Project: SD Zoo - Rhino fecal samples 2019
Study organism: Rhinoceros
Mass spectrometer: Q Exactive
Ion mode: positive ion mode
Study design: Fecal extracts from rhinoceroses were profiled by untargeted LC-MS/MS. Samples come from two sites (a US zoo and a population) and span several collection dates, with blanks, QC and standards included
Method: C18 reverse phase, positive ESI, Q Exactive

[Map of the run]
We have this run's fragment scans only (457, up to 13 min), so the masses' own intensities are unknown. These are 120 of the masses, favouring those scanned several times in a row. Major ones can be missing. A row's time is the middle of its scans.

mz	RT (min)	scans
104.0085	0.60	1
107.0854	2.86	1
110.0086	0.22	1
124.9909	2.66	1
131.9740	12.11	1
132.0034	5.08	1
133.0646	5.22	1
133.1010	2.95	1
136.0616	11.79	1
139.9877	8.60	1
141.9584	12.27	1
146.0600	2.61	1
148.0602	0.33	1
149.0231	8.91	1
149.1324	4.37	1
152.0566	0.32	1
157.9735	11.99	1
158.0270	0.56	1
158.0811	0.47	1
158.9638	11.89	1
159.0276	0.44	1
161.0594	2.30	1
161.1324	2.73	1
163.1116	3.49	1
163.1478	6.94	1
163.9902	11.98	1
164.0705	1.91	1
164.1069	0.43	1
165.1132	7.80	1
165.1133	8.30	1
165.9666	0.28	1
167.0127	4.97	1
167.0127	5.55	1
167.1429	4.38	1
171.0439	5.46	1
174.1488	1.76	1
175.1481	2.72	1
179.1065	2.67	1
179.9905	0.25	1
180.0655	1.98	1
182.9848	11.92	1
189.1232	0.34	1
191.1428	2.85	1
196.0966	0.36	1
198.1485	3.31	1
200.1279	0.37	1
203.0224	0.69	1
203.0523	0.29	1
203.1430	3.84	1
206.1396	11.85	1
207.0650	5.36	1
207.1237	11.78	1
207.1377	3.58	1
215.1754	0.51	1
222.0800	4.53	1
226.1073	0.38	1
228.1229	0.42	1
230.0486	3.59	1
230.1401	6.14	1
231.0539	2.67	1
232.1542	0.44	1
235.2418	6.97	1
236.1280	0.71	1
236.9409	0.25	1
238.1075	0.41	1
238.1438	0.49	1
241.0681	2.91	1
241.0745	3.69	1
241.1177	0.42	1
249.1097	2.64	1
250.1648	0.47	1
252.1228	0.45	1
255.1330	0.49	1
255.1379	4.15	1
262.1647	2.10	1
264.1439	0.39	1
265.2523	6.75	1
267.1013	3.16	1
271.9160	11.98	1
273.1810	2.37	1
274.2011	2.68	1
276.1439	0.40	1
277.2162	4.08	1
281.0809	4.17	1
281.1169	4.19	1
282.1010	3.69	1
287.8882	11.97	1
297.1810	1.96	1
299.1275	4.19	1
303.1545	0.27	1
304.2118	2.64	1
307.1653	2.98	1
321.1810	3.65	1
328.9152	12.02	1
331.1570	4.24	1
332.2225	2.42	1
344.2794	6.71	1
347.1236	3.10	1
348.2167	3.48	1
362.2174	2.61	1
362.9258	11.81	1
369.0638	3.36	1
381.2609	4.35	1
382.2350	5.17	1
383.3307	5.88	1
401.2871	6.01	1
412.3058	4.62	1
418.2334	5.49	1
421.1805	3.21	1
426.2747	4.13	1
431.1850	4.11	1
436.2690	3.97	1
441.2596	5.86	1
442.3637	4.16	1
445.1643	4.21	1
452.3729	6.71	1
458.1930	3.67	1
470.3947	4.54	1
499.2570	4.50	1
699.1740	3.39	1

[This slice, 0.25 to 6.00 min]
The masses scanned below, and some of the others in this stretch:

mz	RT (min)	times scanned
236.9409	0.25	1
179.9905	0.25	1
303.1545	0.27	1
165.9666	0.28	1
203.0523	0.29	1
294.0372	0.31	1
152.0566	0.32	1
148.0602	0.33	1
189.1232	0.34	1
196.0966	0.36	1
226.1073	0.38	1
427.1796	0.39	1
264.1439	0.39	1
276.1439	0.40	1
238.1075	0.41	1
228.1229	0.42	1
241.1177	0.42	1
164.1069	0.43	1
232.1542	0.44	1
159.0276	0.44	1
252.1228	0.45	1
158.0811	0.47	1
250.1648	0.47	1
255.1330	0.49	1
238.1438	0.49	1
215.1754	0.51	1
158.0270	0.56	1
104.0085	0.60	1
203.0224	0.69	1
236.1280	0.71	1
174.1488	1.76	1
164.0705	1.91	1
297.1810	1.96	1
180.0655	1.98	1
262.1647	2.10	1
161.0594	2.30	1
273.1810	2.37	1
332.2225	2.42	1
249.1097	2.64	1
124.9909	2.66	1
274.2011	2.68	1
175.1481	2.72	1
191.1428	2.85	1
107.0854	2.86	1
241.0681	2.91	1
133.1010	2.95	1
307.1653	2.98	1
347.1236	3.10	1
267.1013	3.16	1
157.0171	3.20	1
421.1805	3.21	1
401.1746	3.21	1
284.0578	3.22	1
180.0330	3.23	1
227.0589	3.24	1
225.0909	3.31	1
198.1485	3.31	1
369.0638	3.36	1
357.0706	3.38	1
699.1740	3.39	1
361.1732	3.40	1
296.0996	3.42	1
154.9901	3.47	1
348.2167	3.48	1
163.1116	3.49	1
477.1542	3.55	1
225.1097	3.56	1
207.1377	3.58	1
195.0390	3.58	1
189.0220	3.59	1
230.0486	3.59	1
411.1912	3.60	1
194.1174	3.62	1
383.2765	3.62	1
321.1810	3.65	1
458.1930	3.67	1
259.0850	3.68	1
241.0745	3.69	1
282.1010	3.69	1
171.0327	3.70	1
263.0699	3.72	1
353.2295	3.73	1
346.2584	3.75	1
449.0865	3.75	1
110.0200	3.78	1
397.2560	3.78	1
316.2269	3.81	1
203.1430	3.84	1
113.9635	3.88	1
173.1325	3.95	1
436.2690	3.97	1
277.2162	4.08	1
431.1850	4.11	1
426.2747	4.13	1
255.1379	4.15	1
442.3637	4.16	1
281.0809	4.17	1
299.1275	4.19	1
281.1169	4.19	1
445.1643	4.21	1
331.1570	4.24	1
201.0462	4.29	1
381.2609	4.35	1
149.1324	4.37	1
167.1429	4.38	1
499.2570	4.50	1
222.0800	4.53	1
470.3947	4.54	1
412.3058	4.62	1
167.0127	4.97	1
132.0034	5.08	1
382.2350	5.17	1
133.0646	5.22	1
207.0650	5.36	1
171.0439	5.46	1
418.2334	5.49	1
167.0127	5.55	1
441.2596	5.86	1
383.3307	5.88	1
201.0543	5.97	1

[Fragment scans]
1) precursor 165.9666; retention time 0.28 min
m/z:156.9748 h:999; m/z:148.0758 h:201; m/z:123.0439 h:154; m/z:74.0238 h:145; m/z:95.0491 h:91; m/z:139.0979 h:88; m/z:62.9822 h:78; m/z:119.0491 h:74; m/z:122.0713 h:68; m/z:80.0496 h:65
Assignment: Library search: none. No confident formula.

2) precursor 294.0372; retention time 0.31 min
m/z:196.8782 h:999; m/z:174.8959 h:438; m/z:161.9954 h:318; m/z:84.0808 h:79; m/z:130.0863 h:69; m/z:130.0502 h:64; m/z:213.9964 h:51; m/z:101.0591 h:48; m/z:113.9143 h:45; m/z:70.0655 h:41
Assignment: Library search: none. No confident formula. Mass differences fit C5H8O4 to 161.9954. Small ions: 130.0863 C6H12NO2+, 130.0502 C5H8NO3+, 84.0808 C5H10N+.

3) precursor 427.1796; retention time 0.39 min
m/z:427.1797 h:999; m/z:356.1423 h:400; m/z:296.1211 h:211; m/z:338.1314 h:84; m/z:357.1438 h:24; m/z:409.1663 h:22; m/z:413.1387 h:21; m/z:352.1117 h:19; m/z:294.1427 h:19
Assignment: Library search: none. Candidate ion formulas, none certain: C22H27N4O3S+, score 0.70. Top candidate: [M+H]+ of C22H26N4O3S. Assuming C22H27N4O3S+: assigned product ions: 356.1423 C19H22N3O2S+, 352.1117 C19H18N3O2S+, 338.1314 C19H20N3OS+, 296.1211 C17H18N3S+.

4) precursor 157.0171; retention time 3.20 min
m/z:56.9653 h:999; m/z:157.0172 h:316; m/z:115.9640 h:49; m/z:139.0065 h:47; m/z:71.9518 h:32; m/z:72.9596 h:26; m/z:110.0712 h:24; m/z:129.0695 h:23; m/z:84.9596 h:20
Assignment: Likely inorganic or metal-containing ion. Confidence 0.80.

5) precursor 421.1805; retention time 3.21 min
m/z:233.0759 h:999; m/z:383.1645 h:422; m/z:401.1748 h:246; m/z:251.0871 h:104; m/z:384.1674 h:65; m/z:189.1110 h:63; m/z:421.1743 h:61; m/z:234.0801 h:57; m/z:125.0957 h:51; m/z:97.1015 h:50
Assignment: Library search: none. No confident formula. Mass differences fit HF to 401.1748. Small ions: 125.0957 C8H13O+.

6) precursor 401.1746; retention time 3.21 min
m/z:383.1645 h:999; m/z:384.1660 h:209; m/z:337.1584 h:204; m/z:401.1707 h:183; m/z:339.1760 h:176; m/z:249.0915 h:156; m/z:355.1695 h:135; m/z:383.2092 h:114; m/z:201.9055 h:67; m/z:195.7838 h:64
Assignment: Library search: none. Candidate ion formulas, none certain: C26H25O4+, score 0.94. Assuming C26H25O4+: fragments: 383.1645 C26H23O3+, 355.1695 C25H23O2+, 337.1584 C25H21O+, 249.0915 C17H13O2+. Mass differences fit H2O to 383.1645, CH2O2 to 355.1695, CH2O2 + H2O to 337.1584.

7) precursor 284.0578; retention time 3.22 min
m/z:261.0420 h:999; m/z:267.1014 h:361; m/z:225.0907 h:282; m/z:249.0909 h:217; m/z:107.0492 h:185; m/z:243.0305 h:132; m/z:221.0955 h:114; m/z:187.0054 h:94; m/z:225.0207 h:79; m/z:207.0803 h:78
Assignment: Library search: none. No confident formula. Small ions: 107.0492 C7H7O+.

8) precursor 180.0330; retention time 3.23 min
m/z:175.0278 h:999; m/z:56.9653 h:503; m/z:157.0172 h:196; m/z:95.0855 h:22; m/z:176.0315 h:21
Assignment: Reads as calcium adduct ion (CaC7H10NO2+). Confidence 0.60.

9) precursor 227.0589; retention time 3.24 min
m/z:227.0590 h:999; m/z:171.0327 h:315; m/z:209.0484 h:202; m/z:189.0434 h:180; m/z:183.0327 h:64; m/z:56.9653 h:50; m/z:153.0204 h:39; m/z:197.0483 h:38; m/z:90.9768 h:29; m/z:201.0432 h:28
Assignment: Likely metal adduct ion. Confidence 0.97.

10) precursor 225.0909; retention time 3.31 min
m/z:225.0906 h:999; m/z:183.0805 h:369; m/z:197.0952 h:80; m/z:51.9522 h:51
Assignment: C15H13O2+; most likely C15H12O2 as [M+H]+. No structure assigned. Confidence 0.88.
Annotated peaks: 183.0805 C13H11O+ (C2H2O lost); 197.0952 C14H13O+ (CO lost); 225.0906 C15H13O2+ (precursor)
Chance of each structure: 3-(4-phenoxyphenyl)propanoic acid, O=C(O)CCc1ccc(Oc2ccccc2)cc1 as [M+H-H2O]+: 0.06; (2-phenylcyclohepta-1,3-dien-6-yn-1-yl) acetate, CC(=O)OC1=C(c2ccccc2)C=CCC#C1 as [M+H]+: 0.03; 6-(4-hydroxyphenyl)-2,3-dihydroinden-1-one, O=C1CCc2ccc(-c3ccc(O)cc3)cc21 as [M+H]+: 0.03; none of these: 0.88

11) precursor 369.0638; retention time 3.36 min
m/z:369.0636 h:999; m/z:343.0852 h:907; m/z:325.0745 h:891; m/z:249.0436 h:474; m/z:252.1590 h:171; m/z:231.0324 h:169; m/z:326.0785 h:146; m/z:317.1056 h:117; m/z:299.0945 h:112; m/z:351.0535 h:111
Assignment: Likely metal adduct ion. Confidence 0.73.

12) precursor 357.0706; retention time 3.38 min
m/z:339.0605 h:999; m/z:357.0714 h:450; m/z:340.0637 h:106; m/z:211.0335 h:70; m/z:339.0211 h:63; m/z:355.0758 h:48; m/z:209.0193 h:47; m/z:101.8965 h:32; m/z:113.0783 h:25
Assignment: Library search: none. Candidate ion formulas, none certain: C17H13N2O7+, score 0.25. Mass differences fit H2O to 339.0605.

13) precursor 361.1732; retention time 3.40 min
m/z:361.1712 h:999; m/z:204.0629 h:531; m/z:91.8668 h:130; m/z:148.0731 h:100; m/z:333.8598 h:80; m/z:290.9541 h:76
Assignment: Ion formula probably C17H26N2NaO5+. Confidence 0.69.
Annotated peaks: 148.0731 C7H11NNaO+; 204.0629 C9H11NNaO3+ (C8H15NO2 lost); 361.1712 C17H26N2NaO5+ (precursor)

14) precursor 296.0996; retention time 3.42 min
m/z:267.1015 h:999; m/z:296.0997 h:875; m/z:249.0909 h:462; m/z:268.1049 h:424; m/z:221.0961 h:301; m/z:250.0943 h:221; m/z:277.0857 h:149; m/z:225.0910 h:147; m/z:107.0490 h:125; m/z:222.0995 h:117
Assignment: The ion is C18H15O4+. What was isolated is the M+1 isotope of that ion. Confidence 0.93.

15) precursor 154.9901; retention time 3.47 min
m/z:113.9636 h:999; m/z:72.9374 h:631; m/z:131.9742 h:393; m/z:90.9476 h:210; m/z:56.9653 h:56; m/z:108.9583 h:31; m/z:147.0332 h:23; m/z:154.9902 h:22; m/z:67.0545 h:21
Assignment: Likely inorganic or metal-containing ion. Confidence 0.80.

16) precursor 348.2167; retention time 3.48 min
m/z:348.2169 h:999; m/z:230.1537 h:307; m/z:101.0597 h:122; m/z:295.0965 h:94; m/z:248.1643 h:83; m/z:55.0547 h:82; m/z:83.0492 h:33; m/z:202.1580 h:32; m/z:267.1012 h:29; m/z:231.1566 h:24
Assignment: Ion formula probably C20H30NO4+. Confidence 0.89.
Annotated peaks: 55.0547 C4H7+; 83.0492 C5H7O+; 101.0597 C5H9O2+; 202.1580 C14H20N+ (C6H10O4 lost); 230.1537 C15H20NO+ (C5H10O3 lost); 248.1643 C15H22NO2+ (C5H8O2 lost); 348.2169 C20H30NO4+ (precursor)
Chance of each structure for C20H30NO4 [M]+: O=C(O)CCCCCCCC=Cc1cccc[n+]1CCCCC(=O)O (in silico): 0.13; O=C(O)CCCCCCCC=Cc1ccc[n+](CCCCC(=O)O)c1 (in silico): 0.04; none of these: 0.83

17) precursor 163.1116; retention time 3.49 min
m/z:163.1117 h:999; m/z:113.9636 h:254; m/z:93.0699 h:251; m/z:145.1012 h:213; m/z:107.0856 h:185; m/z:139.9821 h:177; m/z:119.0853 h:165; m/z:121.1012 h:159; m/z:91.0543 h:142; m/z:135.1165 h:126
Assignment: The ion is C11H15O+. Confidence 1.00.
Annotated peaks: 91.0543 C7H7+ (C4H8O lost); 93.0699 C7H9+ (C4H6O lost); 107.0856 C8H11+ (C3H4O lost); 119.0853 C9H11+ (C2H4O lost); 121.1012 C9H13+ (C2H2O lost); 135.1165 C10H15+ (CO lost); 145.1012 C11H13+ (H2O lost); 163.1117 C11H15O+ (precursor)

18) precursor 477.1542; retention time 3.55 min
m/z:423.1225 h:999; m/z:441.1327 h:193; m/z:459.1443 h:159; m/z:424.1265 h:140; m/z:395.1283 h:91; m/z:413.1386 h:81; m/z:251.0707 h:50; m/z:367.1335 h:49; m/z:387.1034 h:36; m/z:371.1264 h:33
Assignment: C27H25O8+; most likely C27H24O8 as [M+H]+. No structure assigned. Confidence 0.90.
Annotated peaks: 251.0707 C16H11O3+; 367.1335 C25H19O3+ (C2H6O5 lost); 395.1283 C26H19O4+; 413.1386 C26H21O5+ (CH2O2 + H2O lost); 423.1225 C27H19O5+ (3 H2O lost); 441.1327 C27H21O6+ (2 H2O lost); 459.1443 C27H23O7+ (H2O lost)

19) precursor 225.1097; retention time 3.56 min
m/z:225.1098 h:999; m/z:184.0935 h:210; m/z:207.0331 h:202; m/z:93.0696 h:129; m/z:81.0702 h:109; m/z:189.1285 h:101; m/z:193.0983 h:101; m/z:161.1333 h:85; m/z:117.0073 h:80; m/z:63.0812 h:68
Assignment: Ion formula probably C10H18NaO4+. A better scan would help confirm this.

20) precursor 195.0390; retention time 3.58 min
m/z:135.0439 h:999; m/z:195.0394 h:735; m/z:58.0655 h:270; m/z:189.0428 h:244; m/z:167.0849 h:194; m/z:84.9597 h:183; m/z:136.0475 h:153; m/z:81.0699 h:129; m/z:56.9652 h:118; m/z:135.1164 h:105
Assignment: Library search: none. No confident formula.

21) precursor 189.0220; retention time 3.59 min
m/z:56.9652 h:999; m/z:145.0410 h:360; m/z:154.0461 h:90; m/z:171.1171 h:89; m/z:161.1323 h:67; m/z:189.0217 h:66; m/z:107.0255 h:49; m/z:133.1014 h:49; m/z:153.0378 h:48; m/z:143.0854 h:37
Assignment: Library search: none. No confident formula.

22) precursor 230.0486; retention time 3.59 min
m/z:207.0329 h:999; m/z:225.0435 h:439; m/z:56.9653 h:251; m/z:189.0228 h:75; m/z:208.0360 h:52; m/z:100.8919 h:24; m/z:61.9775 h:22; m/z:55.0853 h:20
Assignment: Likely siloxane background ion. Confidence 0.95.

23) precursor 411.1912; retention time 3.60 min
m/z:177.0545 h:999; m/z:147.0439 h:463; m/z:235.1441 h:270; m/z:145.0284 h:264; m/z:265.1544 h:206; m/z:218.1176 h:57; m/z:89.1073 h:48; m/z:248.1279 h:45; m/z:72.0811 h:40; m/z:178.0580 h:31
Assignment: [M+H]+ of C23H26N2O5, probably COc1cc(C=CC(=O)NCCCCNC(=O)C=Cc2ccc(O)cc2)ccc1O. Confidence 0.72.
Annotated peaks: 72.0811 C4H10N+; 89.1073 C4H13N2+; 145.0284 C9H5O2+; 147.0439 C9H7O2+ coumaroyl acylium; 177.0545 C10H9O3+ feruloyl acylium; 218.1176 C13H16NO2+ (*CCCCNC(=O)C=Cc1ccc(O)cc1); 235.1441 C13H19N2O2+ (*NCCCCNC(=O)C=Cc1ccc(O)cc1); 248.1279 C14H18NO3+ (*CCCCNC(=O)C=Cc1ccc(O)c(OC)c1); 265.1544 C14H21N2O3+ (C9H6O2 lost)
Chance of each structure for C23H26N2O5 [M+H]+: COc1cc(C=CC(=O)NCCCCNC(=O)C=Cc2ccc(O)cc2)ccc1O: 0.72; Coumaroyl feruloylputrescine, COc1cc(C=CC(=O)N(CCCCN)C(=O)C=Cc2ccc(O)cc2)ccc1O: 0.04; none of these: 0.24

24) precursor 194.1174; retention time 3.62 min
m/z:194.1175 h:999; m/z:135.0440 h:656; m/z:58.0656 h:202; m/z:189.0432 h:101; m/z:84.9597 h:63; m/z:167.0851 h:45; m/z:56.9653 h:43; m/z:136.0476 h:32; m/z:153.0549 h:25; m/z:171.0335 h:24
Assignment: The ion is C11H16NO2+. A better scan would help confirm this. Confidence 0.98.
Annotated peaks: 58.0656 C3H8N+ (C8H8O2 lost); 135.0440 C8H7O2+ (C3H9N lost); 194.1175 C11H16NO2+ (precursor)
Chance of each structure for C11H16NO2 [M]+: (4-carboxyphenyl)methyl-trimethylazanium, C[N+](C)(C)Cc1ccc(C(=O)O)cc1: 0.30; (3-carboxyphenyl)methyl-trimethylazanium, C[N+](C)(C)Cc1cccc(C(=O)O)c1: 0.11; none of these: 0.59

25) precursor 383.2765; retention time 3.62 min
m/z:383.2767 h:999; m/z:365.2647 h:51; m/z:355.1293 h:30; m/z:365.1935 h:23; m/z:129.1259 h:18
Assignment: Ion formula probably C20H40NaO5+. A better scan would help confirm this.

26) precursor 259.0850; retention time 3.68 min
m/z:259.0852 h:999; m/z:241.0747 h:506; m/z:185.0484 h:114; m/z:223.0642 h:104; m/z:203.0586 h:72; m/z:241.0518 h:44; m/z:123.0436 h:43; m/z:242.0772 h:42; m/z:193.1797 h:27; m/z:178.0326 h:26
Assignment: Likely metal adduct ion. Confidence 0.90.

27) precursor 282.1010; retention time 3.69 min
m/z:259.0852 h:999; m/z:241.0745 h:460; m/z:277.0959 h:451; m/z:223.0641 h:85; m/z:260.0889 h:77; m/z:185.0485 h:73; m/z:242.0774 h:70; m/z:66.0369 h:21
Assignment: Likely metal adduct ion. Confidence 0.75.

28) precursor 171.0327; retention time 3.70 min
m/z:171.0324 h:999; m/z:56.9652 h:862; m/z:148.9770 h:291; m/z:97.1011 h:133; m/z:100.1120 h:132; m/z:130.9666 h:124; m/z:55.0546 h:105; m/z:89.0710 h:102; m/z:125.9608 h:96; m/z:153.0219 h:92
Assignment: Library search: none. No confident formula. Mass differences fit H2O to 153.0219. Small ions: 55.0546 C4H7+.

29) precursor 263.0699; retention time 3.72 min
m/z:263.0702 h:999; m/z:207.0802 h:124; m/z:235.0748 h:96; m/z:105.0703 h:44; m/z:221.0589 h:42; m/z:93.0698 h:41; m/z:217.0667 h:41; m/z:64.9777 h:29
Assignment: Ion formula probably C17H11O3+. Confidence 0.74.
Annotated peaks: 207.0802 C15H11O+ (C2O2 lost); 221.0589 C15H9O2+ (C2H2O lost); 235.0748 C16H11O2+ (CO lost); 263.0702 C17H11O3+ (precursor)

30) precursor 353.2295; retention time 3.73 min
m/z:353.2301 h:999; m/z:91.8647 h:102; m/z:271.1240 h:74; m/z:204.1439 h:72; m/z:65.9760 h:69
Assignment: Ion formula probably C18H34NaO5+. A better scan would help confirm this.

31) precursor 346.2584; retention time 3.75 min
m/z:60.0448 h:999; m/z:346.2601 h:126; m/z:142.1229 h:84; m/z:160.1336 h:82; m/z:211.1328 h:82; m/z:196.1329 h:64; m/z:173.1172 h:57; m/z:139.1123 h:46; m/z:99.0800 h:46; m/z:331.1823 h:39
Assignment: Ion formula probably C18H36NO5+. A better scan would help confirm this. Confidence 0.75.
Annotated peaks: 60.0448 C2H6NO+; 99.0800 C6H11O+; 139.1123 C9H15O+; 142.1229 C8H16NO+; 160.1336 C8H18NO2+ (C10H18O3 lost); 173.1172 C9H17O3+ (C9H19NO2 lost); 346.2601 C18H36NO5+ (precursor)

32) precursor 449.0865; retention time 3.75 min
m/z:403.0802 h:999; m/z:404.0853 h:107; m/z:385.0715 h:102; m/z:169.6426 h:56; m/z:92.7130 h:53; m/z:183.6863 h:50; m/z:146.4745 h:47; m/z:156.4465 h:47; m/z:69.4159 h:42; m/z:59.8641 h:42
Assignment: C24H17O9+; most likely C24H16O9 as [M+H]+. No structure assigned. Confidence 0.98.
Annotated peaks: 385.0715 C23H13O6+ (CH2O2 + H2O lost); 403.0802 C23H15O7+ (CH2O2 lost)
Chance of each structure for C24H16O9 [M+H]+: CC(C(=O)O)c1c(O)cc2c(c1C(=O)O)C1(OC(=O)c3ccccc31)c1ccc(O)cc1O2: 0.04; 11-O-Demethyl-6-deoxypradinone I, Cc1cc2c(c(O)c1C(=O)O)-c1c(cc3c(c1O)C(=O)c1cc(O)cc(O)c1C3=O)CC2O: 0.04; CC(C(=O)O)c1ccc2c(c1C(=O)O)C(=O)OC21c2ccc(O)cc2Oc2cc(O)ccc21: 0.04; none of these: 0.88

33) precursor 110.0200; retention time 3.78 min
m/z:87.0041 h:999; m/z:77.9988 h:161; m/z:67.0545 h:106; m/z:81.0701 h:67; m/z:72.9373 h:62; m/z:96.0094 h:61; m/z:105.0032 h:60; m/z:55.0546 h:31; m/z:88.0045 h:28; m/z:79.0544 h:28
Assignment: Likely inorganic or metal-containing ion. A better scan would help confirm this. Confidence 0.90.

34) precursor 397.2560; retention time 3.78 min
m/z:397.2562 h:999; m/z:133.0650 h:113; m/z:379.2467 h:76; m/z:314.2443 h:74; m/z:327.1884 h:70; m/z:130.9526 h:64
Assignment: Ion formula probably C20H38NaO6+. A better scan would help confirm this.

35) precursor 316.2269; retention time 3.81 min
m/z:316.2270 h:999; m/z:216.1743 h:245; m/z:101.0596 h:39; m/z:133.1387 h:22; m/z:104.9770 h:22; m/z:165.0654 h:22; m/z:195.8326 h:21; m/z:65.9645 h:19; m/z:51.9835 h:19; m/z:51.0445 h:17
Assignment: C20H30NO2+; most likely C20H29NO2 as [M+H]+. No structure assigned. Confidence 0.73.
Annotated peaks: 101.0596 C5H9O2+; 216.1743 C15H22N+ (C5H8O2 lost); 316.2270 C20H30NO2+ (precursor)

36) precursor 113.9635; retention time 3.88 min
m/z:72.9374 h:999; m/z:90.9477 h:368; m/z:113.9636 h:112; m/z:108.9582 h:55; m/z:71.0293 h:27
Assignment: Reads as iron adduct ion (FeC2H4NO+). Confidence 0.97.

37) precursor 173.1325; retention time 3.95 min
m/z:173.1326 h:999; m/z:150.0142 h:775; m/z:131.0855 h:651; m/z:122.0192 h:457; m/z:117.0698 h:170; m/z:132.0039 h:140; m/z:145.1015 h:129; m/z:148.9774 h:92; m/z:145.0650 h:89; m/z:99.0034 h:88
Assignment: The ion is C13H17+.

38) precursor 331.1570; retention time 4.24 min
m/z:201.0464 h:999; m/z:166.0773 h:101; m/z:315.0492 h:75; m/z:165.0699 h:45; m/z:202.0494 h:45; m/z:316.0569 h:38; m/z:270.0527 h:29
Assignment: [M+H]+ of C19H23ClN2O, probably 2-[4-[(4-chlorophenyl)-phenylmethyl]piperazin-1-yl]ethanol, OCCN1CCN(C(c2ccccc2)c2ccc(Cl)cc2)CC1. Confidence 0.72. Class: Benzene and substituted derivatives.
Annotated peaks: 165.0699 C13H9+ (C6H15ClN2O lost); 166.0773 C13H10+•; 201.0464 C13H10Cl+ (*C(c1ccccc1)c1ccc(Cl)cc1)
Chance of each structure for C19H23ClN2O [M+H]+: 2-[4-[(4-chlorophenyl)-phenylmethyl]piperazin-1-yl]ethanol, OCCN1CCN(C(c2ccccc2)c2ccc(Cl)cc2)CC1: 0.72; none of these: 0.28

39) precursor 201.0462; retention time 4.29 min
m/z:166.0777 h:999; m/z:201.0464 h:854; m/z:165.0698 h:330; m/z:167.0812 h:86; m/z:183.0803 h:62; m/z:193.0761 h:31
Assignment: Tentatively 4-Chlorobenzhydrol, OC(c1ccccc1)c1ccc(Cl)cc1 (C13H11ClO, [M+H-H2O]+). Confidence 0.56. Class: Benzene and substituted derivatives.
Annotated peaks: 165.0698 C13H9+ (HCl lost); 166.0777 C13H10+•; 201.0464 C13H10Cl+ (precursor)
Chance of each structure for C13H11ClO [M+H-H2O]+: 4-Chlorobenzhydrol, OC(c1ccccc1)c1ccc(Cl)cc1: 0.56; none of these: 0.44

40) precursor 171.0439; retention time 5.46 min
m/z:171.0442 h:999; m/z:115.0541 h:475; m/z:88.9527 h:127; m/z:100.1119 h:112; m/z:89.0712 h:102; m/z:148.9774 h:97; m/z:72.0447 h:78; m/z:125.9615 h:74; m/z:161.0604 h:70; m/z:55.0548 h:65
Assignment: Ion formula probably C11H7O2+.

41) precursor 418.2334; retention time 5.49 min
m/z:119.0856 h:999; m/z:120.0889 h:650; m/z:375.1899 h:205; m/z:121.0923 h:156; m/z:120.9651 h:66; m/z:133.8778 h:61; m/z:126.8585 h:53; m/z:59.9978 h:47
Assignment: Ion formula probably C18H38NNaO6P+. A better scan would help confirm this. Confidence 0.80.
Annotated peaks: 119.0856 C9H11+; 375.1899 C16H33NaO6P+ (C2H5N lost)

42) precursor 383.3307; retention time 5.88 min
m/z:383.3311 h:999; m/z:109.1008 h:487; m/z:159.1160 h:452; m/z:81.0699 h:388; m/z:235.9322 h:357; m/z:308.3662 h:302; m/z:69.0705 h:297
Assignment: Ion formula probably C27H43O+. Confidence 0.82.
Annotated peaks: 69.0705 C5H9+; 81.0699 C6H9+; 109.1008 C8H13+; 159.1160 C12H15+; 383.3311 C27H43O+ (precursor)
Chance of each structure: 20,22-dihydroxycholesterol, CC(C)CCC(O)C(C)(O)C1CCC2C3CC=C4CC(O)CCC4(C)C3CCC21C as [M+H-2H2O]+: 0.28; CC(C)=CCCC(C)C1CC=C2C3=C(CCC21C)C1(C)CCC(O)CC1CC3 as [M+H]+: 0.05; 25-epoxycholesterol, CC(CCC1OC1(C)C)C1CCC2C3CC=C4CC(O)CCC4(C)C3CCC12C as [M+H-H2O]+: 0.04; CC(=CO)CCCC(C)C1CCC2C3=CC=C4CCCCC4(C)C3CCC21C as [M+H]+: 0.03; none of these: 0.60

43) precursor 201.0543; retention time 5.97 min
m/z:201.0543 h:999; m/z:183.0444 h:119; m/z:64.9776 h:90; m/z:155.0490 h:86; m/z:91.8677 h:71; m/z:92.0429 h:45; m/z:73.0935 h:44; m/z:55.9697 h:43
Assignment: C12H9O3+; most likely C12H8O3 as [M+H]+. No structure assigned.

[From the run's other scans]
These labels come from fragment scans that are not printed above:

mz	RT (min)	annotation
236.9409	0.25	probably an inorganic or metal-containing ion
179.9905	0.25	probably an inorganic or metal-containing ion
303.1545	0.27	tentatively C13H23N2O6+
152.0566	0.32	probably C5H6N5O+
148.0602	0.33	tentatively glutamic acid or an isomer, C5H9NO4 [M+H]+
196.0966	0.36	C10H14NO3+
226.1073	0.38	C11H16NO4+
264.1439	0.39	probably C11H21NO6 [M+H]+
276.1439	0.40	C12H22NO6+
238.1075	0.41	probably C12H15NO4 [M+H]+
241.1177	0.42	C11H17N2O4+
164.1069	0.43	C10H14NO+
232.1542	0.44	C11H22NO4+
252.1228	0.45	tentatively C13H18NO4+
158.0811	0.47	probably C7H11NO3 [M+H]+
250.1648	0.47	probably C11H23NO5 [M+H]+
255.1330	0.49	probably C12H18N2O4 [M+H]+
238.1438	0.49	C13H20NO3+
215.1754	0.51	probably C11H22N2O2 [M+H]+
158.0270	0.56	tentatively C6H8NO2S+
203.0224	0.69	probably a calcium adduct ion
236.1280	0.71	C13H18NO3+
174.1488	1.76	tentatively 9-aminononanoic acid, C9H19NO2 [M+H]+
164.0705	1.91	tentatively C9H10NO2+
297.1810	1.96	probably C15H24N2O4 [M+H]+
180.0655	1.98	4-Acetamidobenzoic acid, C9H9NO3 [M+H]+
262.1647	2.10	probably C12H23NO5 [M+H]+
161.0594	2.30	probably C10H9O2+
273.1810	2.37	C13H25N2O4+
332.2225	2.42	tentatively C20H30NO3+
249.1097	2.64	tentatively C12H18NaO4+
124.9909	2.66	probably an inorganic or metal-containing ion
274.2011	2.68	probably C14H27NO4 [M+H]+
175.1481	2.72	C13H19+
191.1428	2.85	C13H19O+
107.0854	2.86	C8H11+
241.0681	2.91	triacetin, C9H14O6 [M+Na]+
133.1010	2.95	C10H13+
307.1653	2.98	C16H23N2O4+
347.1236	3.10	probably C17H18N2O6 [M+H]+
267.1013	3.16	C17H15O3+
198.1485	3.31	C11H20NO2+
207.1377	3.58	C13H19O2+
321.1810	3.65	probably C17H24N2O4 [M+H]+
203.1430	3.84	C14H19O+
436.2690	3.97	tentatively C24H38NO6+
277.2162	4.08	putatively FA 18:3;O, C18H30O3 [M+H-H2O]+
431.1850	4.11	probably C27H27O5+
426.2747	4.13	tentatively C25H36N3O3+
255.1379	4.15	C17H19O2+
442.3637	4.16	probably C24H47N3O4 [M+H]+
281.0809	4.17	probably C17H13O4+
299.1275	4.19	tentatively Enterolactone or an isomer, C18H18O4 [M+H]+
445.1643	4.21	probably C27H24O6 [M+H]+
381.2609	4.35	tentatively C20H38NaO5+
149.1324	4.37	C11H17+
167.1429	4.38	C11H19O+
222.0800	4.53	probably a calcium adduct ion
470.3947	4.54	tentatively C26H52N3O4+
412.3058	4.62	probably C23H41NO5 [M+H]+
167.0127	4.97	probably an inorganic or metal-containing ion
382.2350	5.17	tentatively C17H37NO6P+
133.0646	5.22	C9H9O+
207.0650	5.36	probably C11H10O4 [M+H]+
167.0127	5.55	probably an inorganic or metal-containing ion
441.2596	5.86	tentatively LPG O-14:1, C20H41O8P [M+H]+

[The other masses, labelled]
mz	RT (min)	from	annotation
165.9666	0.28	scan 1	no label
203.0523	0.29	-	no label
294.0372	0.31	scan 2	no label
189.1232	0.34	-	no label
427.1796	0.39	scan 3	no label
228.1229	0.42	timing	probably [M+H-2H2O]+ of the molecule that gives 264.1439 (C11H21NO6)
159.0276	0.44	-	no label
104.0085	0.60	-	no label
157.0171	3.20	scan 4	probably an inorganic or metal-containing ion
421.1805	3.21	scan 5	no label
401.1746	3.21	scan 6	no label
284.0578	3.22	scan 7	no label
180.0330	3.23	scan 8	probably a calcium adduct ion
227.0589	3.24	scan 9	probably a metal adduct ion
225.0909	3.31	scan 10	probably C15H12O2 [M+H]+
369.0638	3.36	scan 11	probably a metal adduct ion
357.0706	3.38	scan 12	no label
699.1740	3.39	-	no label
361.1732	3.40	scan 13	tentatively C17H26N2NaO5+
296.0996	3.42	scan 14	perhaps an isotope peak of C18H15O4+
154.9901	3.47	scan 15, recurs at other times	probably an inorganic or metal-containing ion (perhaps background, or a peak's tail)
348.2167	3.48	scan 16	tentatively C20H30NO4+
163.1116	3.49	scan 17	C11H15O+
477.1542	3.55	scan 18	probably C27H24O8 [M+H]+
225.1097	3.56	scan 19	tentatively C10H18NaO4+
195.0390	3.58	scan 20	no label
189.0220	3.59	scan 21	no label
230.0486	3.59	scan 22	probably a siloxane background ion
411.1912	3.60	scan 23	likely COc1cc(C=CC(=O)NCCCCNC(=O)C=Cc2ccc(O)cc2)ccc1O, C23H26N2O5 [M+H]+
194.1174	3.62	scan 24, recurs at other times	probably C11H16NO2+ (perhaps background, or a peak's tail)
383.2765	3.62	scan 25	tentatively C20H40NaO5+
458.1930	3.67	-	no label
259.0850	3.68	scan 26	probably a metal adduct ion
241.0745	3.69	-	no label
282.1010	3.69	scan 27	probably a metal adduct ion
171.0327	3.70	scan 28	no label
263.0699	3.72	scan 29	tentatively C17H11O3+
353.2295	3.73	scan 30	tentatively C18H34NaO5+
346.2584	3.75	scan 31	tentatively C18H36NO5+
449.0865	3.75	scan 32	probably C24H16O9 [M+H]+
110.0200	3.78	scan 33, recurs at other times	probably an inorganic or metal-containing ion (perhaps background, or a peak's tail)
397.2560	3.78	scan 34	tentatively C20H38NaO6+
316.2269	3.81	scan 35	probably C20H29NO2 [M+H]+
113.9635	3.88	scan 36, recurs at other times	probably an iron adduct ion (perhaps background, or a peak's tail)
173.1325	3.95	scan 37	probably C13H17+
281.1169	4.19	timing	probably [M+H-H2O]+ of the molecule that gives 299.1275 (tentatively Enterolactone or an isomer)
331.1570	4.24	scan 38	likely 2-[4-[(4-chlorophenyl)-phenylmethyl]piperazin-1-yl]ethanol, C19H23ClN2O [M+H]+
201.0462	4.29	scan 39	tentatively 4-Chlorobenzhydrol, C13H11ClO [M+H-H2O]+
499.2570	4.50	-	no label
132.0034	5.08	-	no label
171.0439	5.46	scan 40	tentatively C11H7O2+
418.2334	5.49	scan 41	tentatively C18H38NNaO6P+
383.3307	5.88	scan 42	tentatively C27H43O+
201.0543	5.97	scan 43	probably C12H8O3 [M+H]+

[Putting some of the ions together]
- At 0.39 min, 2 masses probably come from one molecule, C11H21NO6: 264.1439 [M+H]+ and 228.1229 [M+H-2H2O]+.
- At 4.19 min, 2 masses probably come from one molecule, tentatively Enterolactone or an isomer (C18H18O4): 299.1275 [M+H]+ and 281.1169 [M+H-H2O]+.